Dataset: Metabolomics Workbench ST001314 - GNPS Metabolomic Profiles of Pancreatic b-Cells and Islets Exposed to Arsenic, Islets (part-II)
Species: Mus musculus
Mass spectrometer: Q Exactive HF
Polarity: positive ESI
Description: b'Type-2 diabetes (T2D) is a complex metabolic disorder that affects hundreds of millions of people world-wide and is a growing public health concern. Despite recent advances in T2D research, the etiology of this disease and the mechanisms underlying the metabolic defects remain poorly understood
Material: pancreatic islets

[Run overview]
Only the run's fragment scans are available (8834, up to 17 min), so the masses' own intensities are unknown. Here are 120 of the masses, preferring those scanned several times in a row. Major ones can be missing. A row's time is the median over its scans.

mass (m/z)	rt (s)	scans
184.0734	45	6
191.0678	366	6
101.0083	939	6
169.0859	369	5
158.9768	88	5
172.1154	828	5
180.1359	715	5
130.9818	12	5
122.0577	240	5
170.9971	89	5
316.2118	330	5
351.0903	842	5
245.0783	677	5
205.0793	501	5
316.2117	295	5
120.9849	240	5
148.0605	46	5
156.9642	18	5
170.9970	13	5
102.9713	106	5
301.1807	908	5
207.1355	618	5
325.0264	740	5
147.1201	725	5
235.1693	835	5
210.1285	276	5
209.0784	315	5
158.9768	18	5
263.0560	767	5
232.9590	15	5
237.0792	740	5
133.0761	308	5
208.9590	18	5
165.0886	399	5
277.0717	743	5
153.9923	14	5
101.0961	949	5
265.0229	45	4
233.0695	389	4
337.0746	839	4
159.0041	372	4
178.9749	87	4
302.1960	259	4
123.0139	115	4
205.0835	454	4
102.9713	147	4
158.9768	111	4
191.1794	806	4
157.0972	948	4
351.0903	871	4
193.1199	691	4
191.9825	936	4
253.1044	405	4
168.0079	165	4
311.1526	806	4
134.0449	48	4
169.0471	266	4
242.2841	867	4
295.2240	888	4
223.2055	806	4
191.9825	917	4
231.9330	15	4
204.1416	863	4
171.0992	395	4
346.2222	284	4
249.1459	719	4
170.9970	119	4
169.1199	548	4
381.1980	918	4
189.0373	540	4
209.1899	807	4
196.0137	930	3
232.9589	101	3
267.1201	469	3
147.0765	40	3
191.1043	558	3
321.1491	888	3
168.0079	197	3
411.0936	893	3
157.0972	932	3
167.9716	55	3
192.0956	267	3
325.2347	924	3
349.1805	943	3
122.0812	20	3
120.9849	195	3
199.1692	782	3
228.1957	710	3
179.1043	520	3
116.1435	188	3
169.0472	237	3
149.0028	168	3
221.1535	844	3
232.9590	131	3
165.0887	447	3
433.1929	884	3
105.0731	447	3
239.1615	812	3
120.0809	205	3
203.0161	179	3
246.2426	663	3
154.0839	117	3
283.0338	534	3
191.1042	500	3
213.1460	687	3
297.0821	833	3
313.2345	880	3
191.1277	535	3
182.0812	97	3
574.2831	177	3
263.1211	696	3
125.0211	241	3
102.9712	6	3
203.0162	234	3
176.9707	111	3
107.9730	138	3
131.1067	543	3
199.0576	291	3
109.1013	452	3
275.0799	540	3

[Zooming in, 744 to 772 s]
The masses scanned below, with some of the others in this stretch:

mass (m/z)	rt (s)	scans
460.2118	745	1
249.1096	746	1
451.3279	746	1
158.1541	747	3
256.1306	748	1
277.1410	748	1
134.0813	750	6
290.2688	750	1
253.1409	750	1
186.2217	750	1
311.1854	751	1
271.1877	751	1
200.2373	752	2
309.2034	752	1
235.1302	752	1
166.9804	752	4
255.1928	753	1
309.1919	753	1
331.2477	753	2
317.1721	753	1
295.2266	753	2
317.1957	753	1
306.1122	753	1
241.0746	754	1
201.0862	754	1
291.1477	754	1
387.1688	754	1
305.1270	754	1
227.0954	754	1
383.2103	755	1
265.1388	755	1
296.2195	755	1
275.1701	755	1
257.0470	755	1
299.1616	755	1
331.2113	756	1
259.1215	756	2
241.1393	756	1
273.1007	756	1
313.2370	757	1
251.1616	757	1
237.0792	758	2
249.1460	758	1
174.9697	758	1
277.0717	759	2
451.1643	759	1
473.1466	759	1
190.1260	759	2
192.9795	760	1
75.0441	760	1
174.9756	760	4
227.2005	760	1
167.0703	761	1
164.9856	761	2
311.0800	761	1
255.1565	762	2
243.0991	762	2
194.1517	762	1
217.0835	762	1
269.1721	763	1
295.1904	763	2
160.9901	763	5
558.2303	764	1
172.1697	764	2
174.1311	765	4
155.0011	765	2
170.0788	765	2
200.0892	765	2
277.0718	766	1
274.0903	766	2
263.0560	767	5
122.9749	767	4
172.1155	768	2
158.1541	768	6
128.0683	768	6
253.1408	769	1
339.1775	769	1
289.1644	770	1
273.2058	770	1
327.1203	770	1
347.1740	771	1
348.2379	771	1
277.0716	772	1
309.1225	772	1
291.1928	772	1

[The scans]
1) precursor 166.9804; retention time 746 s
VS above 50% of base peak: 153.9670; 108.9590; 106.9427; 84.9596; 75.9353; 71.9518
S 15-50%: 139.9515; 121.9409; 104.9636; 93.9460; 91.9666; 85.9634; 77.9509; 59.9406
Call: Likely inorganic or metal-containing ion. Confidence 0.80.

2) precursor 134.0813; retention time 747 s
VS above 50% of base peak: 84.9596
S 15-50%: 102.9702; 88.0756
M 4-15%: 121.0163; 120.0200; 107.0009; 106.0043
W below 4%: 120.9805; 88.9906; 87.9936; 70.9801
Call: Ion formula probably C5H12NO3+. Another ion of the same compound would help confirm this. Some main peaks are unassigned, so the spectrum may be mixed.

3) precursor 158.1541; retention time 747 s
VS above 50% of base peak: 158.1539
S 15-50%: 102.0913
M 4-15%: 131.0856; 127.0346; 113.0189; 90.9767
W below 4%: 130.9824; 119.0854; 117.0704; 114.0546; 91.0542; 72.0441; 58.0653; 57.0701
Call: Ion formula probably C9H20NO+.

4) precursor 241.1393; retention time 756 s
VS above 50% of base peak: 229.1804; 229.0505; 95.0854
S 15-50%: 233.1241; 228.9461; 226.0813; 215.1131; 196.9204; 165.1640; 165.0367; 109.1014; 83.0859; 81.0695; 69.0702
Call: Unassigned.

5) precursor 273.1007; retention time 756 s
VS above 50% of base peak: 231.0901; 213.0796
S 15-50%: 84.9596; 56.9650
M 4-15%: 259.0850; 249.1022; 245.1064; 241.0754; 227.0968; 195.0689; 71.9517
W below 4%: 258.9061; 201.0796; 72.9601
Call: Reads as calcium adduct ion (CaC11H21O5+). Confidence 0.78.

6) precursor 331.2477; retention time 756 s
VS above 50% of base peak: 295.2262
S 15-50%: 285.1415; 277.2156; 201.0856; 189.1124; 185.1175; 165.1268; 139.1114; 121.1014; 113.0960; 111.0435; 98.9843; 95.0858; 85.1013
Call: Likely formula C18H34O5 ([M+H]+, ion C18H35O5+). Confidence 0.91.
Peaks:
295.2262 C18H31O3+
277.2156 C18H29O2+
189.1124 C9H17O4+
185.1175 C10H17O3+
165.1268 C11H17O+
139.1114 C9H15O+
121.1014 C9H13+
113.0960 C7H13O+
111.0435 C6H7O2+
95.0858 C7H11+
85.1013 C6H13+

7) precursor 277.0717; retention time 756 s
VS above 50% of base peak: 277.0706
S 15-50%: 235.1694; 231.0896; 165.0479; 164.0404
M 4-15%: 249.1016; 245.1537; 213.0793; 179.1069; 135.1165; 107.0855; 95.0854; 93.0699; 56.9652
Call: No annotation.

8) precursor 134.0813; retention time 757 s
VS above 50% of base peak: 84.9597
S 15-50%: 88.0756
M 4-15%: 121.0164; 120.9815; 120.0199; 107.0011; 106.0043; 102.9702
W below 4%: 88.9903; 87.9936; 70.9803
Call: Ion formula probably C5H12NO3+. The call may need more than this one scan. Some main peaks are unassigned, so the spectrum may be mixed.

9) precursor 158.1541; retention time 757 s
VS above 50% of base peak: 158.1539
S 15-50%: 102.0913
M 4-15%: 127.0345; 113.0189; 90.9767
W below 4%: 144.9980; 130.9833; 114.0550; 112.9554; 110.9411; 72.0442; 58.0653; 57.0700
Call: Ion formula probably C9H20NO+.

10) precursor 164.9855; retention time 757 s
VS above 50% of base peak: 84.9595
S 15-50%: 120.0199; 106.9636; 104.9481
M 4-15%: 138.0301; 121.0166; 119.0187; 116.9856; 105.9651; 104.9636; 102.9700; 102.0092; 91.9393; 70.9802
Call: Likely inorganic or metal-containing ion. Confidence 0.80.

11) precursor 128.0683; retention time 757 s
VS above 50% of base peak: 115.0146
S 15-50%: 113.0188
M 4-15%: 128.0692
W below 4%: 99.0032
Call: Ion formula C4H11NNaO2+; adduct and structure open. Another ion of the same compound would help confirm this. Some main peaks are unassigned, so the spectrum may be mixed.

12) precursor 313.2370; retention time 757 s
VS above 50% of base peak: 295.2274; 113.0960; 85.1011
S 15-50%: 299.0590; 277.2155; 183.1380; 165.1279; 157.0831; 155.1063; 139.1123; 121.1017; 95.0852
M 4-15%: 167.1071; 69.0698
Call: Comes out with scan 6, and together they fit one molecule, C18H34O5, as [M+H]+ there and [M+H-H2O]+ here. So this ion is probably C18H33O4+.
Peaks:
295.2274 C18H31O3+
277.2155 C18H29O2+
183.1380 C11H19O2+
167.1071 C10H15O2+
165.1279 C11H17O+
155.1063 C9H15O2+
139.1123 C9H15O+
121.1017 C9H13+
113.0960 C7H13O+
95.0852 C7H11+
85.1011 C6H13+
69.0698 C5H9+
Structure candidates for C18H32O4 [M+H]+, most likely first:
0.10 10,12-dioxooctadecanoic acid, CCCCCCC(=O)CC(=O)CCCCCCCCC(=O)O
0.90 something else

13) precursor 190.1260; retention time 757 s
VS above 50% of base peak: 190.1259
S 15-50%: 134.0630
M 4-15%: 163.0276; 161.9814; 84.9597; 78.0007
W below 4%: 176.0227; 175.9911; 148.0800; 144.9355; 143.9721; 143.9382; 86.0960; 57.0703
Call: Ion formula probably C9H20NOS+. Confidence 0.82.
Peaks:
190.1259 C9H20NOS+ (precursor)
134.0630 C5H12NOS+
86.0960 C5H12N+
78.0007 CH4NOS+
57.0703 C4H9+

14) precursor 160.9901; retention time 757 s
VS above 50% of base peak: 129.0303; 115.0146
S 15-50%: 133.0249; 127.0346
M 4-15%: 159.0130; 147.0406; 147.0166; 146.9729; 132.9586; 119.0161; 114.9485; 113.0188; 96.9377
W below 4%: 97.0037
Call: Reads as magnesium adduct ion (MgC7H5OS+). Confidence 0.63.

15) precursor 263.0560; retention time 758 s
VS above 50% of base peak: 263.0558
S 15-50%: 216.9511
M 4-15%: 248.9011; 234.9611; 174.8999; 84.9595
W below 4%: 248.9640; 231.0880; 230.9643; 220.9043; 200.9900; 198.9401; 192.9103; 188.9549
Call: Likely inorganic or metal-containing ion. Confidence 0.80.

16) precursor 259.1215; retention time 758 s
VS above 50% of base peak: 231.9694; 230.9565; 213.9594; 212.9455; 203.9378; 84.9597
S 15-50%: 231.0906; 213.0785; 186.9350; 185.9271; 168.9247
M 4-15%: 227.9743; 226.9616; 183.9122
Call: Losses from the precursor: C2H4 to 231.0906, C2H6O to 213.0785.

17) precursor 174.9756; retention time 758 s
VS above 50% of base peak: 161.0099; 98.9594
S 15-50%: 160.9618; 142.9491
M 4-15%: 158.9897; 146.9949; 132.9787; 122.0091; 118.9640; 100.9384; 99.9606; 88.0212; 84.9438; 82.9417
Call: Likely inorganic or metal-containing ion. Confidence 0.80.

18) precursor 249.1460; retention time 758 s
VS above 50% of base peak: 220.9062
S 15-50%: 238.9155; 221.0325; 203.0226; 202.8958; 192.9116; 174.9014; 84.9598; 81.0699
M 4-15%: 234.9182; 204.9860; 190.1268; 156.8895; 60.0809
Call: Not annotated.

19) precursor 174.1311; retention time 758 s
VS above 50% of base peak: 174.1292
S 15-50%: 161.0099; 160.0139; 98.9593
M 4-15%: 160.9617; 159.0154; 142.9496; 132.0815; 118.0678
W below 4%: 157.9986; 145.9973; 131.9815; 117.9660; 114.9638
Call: Losses from the precursor: C4H8 to 118.0678.

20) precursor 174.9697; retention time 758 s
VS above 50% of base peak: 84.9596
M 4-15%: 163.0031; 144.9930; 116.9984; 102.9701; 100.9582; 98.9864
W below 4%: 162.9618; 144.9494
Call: Likely inorganic or metal-containing ion. Confidence 0.80.

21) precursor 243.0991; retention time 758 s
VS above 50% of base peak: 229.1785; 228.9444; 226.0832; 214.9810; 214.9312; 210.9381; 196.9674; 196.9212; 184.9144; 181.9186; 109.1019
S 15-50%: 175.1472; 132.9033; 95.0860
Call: Unknown.

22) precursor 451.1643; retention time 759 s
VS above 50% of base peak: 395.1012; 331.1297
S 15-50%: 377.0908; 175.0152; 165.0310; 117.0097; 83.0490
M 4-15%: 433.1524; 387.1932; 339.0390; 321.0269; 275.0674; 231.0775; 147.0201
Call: Ion formula probably C19H33O8P2+. Confidence 0.61.
Peaks:
433.1524 C19H31O7P2+
395.1012 C15H25O8P2+
377.0908 C15H23O7P2+
339.0390 C11H17O8P2+
231.0775 C10H16O4P+
175.0152 C6H8O4P+
165.0310 C5H10O4P+
147.0201 C5H8O3P+
83.0490 C5H7O+

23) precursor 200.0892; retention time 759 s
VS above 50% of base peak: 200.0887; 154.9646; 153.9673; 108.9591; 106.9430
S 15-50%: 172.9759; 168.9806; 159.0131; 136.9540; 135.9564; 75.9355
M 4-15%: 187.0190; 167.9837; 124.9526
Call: Likely inorganic or metal-containing ion. Confidence 0.80.

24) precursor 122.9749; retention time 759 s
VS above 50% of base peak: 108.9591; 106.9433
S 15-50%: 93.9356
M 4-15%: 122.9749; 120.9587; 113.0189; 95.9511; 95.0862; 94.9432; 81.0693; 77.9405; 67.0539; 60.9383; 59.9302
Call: Likely inorganic or metal-containing ion. Confidence 0.80.

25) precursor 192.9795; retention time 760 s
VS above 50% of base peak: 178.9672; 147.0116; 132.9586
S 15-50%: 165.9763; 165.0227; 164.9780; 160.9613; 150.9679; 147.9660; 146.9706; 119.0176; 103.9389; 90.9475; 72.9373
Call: Likely inorganic or metal-containing ion. Confidence 0.80.

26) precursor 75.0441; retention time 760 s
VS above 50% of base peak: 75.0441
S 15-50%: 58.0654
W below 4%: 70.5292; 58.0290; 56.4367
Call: Likely formula C3H6O2 ([M+H]+, ion C3H7O2+).

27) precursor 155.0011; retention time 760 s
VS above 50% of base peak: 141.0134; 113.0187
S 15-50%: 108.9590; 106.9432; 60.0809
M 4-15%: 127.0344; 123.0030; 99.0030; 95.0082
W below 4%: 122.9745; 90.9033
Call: Losses from the precursor: C2H6O to 108.9590.

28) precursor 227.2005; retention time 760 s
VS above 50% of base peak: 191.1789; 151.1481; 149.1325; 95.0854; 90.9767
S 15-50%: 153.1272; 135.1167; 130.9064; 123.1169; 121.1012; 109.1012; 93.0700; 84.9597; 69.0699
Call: Likely formula C14H26O2 ([M+H]+, ion C14H27O2+). Confidence 0.93.
Peaks:
191.1789 C14H23+
153.1272 C10H17O+
151.1481 C11H19+
149.1325 C11H17+
123.1169 C9H15+
121.1012 C9H13+
109.1012 C8H13+
95.0854 C7H11+
93.0700 C7H9+
69.0699 C5H9+

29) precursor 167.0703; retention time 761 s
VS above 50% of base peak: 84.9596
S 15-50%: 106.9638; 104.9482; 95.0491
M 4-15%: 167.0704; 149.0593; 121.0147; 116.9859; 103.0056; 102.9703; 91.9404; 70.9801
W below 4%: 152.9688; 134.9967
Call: Ion formula probably C9H11O3+. Possibly formed in the source. Some main peaks are unassigned, so the spectrum may be mixed.

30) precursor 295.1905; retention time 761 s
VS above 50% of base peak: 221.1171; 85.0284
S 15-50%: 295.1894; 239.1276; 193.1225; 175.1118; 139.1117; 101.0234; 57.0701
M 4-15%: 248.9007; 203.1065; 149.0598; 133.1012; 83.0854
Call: Likely formula C17H26O4 ([M+H]+, ion C17H27O4+). Confidence 0.86.
Peaks:
295.1894 C17H27O4+ (precursor)
239.1276 C13H19O4+
221.1171 C13H17O3+
193.1225 C12H17O2+
175.1118 C12H15O+
149.0598 C9H9O2+
139.1117 C9H15O+
133.1012 C10H13+
101.0234 C4H5O3+
85.0284 C4H5O2+
83.0854 C6H11+
57.0701 C4H9+

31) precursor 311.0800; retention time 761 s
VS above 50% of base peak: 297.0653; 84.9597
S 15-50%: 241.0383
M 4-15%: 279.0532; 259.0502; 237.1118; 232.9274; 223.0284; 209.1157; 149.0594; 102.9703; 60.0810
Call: Reads as calcium adduct ion (CaC13H19O6+). Confidence 0.69.

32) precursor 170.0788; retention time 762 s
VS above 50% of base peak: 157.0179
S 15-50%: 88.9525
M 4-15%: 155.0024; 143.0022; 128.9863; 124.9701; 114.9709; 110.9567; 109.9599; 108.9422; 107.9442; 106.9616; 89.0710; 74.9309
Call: Ion formula probably C6H13NNaO3+. Another ion of the same compound would help confirm this. Some main peaks are unassigned, so the spectrum may be mixed.

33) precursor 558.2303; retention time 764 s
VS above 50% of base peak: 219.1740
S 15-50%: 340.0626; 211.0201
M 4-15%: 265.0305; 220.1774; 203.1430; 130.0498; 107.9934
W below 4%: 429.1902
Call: Likely formula C25H39N3O7S2 ([M+H]+, ion C25H40N3O7S2+). Confidence 0.92. Class: Carboxylic acids and derivatives.
Peaks:
340.0626 C10H18N3O6S2+
219.1740 C15H23O+
203.1430 C14H19O+
130.0498 C5H8NO3+
Structure candidates for C25H39N3O7S2 [M+H]+, most likely first:
0.20 CC(C)(C)c1cc(CSSCC(NC(=O)CCC(N)C(=O)O)C(=O)NCC(=O)O)cc(C(C)(C)C)c1O (in silico)
0.80 something else

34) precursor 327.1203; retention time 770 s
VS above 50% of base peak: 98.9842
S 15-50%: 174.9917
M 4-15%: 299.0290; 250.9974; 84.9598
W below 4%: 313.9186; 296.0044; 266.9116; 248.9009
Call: Ion formula C14H24KO6+; adduct and structure open. Another ion of the same compound would help confirm this. Confidence 0.91.
Peaks:
98.9842 C2H4KO2+

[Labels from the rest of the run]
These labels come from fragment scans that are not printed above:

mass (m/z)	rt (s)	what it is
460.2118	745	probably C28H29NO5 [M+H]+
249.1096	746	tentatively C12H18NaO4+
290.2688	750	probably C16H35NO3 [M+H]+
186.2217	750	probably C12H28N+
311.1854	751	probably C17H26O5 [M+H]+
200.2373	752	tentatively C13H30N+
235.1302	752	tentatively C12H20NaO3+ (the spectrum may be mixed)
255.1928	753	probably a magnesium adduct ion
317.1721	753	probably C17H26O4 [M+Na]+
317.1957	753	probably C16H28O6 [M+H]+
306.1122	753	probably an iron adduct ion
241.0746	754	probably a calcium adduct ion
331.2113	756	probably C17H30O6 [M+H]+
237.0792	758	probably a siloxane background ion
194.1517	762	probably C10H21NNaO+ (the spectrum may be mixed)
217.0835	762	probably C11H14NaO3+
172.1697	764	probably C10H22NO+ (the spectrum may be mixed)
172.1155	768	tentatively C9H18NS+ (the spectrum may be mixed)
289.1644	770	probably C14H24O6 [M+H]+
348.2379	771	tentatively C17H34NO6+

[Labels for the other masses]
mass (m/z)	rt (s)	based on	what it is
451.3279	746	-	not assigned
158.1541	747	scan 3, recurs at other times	tentatively C9H20NO+ (perhaps background, or a peak's tail)
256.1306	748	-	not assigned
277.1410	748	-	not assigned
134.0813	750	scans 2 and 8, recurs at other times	tentatively C5H12NO3+ (the spectrum may be mixed) (perhaps background, or a peak's tail)
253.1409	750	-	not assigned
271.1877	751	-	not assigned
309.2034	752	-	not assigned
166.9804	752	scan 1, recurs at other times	probably an inorganic or metal-containing ion (perhaps background, or a peak's tail)
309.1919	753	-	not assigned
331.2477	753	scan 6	probably C18H34O5 [M+H]+
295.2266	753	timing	probably [M+H-2H2O]+ of the molecule that gives 331.2477 (C18H34O5)
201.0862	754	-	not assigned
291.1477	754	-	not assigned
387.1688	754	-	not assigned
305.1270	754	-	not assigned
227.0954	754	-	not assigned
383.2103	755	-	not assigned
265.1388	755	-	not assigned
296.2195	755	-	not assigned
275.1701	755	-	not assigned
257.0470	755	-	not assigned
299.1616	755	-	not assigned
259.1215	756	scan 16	not assigned
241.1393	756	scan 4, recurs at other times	not assigned (perhaps background, or a peak's tail)
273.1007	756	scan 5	probably a calcium adduct ion
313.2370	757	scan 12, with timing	probably [M+H-H2O]+ of the molecule that gives 331.2477 (C18H34O5)
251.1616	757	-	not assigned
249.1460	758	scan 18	not assigned
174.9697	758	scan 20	probably an inorganic or metal-containing ion
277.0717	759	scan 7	not assigned
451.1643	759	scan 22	tentatively C19H33O8P2+
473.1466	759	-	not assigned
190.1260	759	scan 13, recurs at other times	tentatively C9H20NOS+ (perhaps background, or a peak's tail)
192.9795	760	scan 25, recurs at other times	probably an inorganic or metal-containing ion (perhaps background, or a peak's tail)
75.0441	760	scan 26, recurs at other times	probably C3H6O2 [M+H]+ (perhaps background, or a peak's tail)
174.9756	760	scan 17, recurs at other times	probably an inorganic or metal-containing ion (perhaps background, or a peak's tail)
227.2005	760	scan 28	probably C14H26O2 [M+H]+
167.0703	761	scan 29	tentatively C9H11O3+ (the spectrum may be mixed)
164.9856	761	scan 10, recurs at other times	probably an inorganic or metal-containing ion (perhaps background, or a peak's tail)
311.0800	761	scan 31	probably a calcium adduct ion
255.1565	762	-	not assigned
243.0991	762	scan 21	not assigned
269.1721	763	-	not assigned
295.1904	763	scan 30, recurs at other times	probably C17H26O4 [M+H]+ (perhaps background, or a peak's tail)
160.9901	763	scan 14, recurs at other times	probably a magnesium adduct ion (perhaps background, or a peak's tail)
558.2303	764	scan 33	probably C25H39N3O7S2 [M+H]+
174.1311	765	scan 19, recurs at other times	not assigned (perhaps background, or a peak's tail)
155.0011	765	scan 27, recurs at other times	not assigned (perhaps background, or a peak's tail)
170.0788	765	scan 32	tentatively C6H13NNaO3+ (the spectrum may be mixed)
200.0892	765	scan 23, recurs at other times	probably an inorganic or metal-containing ion (perhaps background, or a peak's tail)
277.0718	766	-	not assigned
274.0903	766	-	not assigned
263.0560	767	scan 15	probably an inorganic or metal-containing ion
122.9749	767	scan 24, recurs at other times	probably an inorganic or metal-containing ion (perhaps background, or a peak's tail)
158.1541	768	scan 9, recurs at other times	tentatively C9H20NO+ (perhaps background, or a peak's tail)
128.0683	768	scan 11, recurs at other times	probably C4H11NNaO2+ (the spectrum may be mixed) (perhaps background, or a peak's tail)
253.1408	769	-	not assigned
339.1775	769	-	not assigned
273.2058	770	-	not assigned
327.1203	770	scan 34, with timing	probably [M+K]+ of the molecule that gives 289.1644 (C14H24O6)
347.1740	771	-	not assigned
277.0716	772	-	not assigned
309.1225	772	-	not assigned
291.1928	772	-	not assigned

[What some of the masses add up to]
- At 753 s, 3 masses probably come from one molecule, C18H34O5: 331.2477 [M+H]+, 313.2370 [M+H-H2O]+ and 295.2266 [M+H-2H2O]+.
- At 770 s, 2 masses probably come from one molecule, C14H24O6: 289.1644 [M+H]+ and 327.1203 [M+K]+.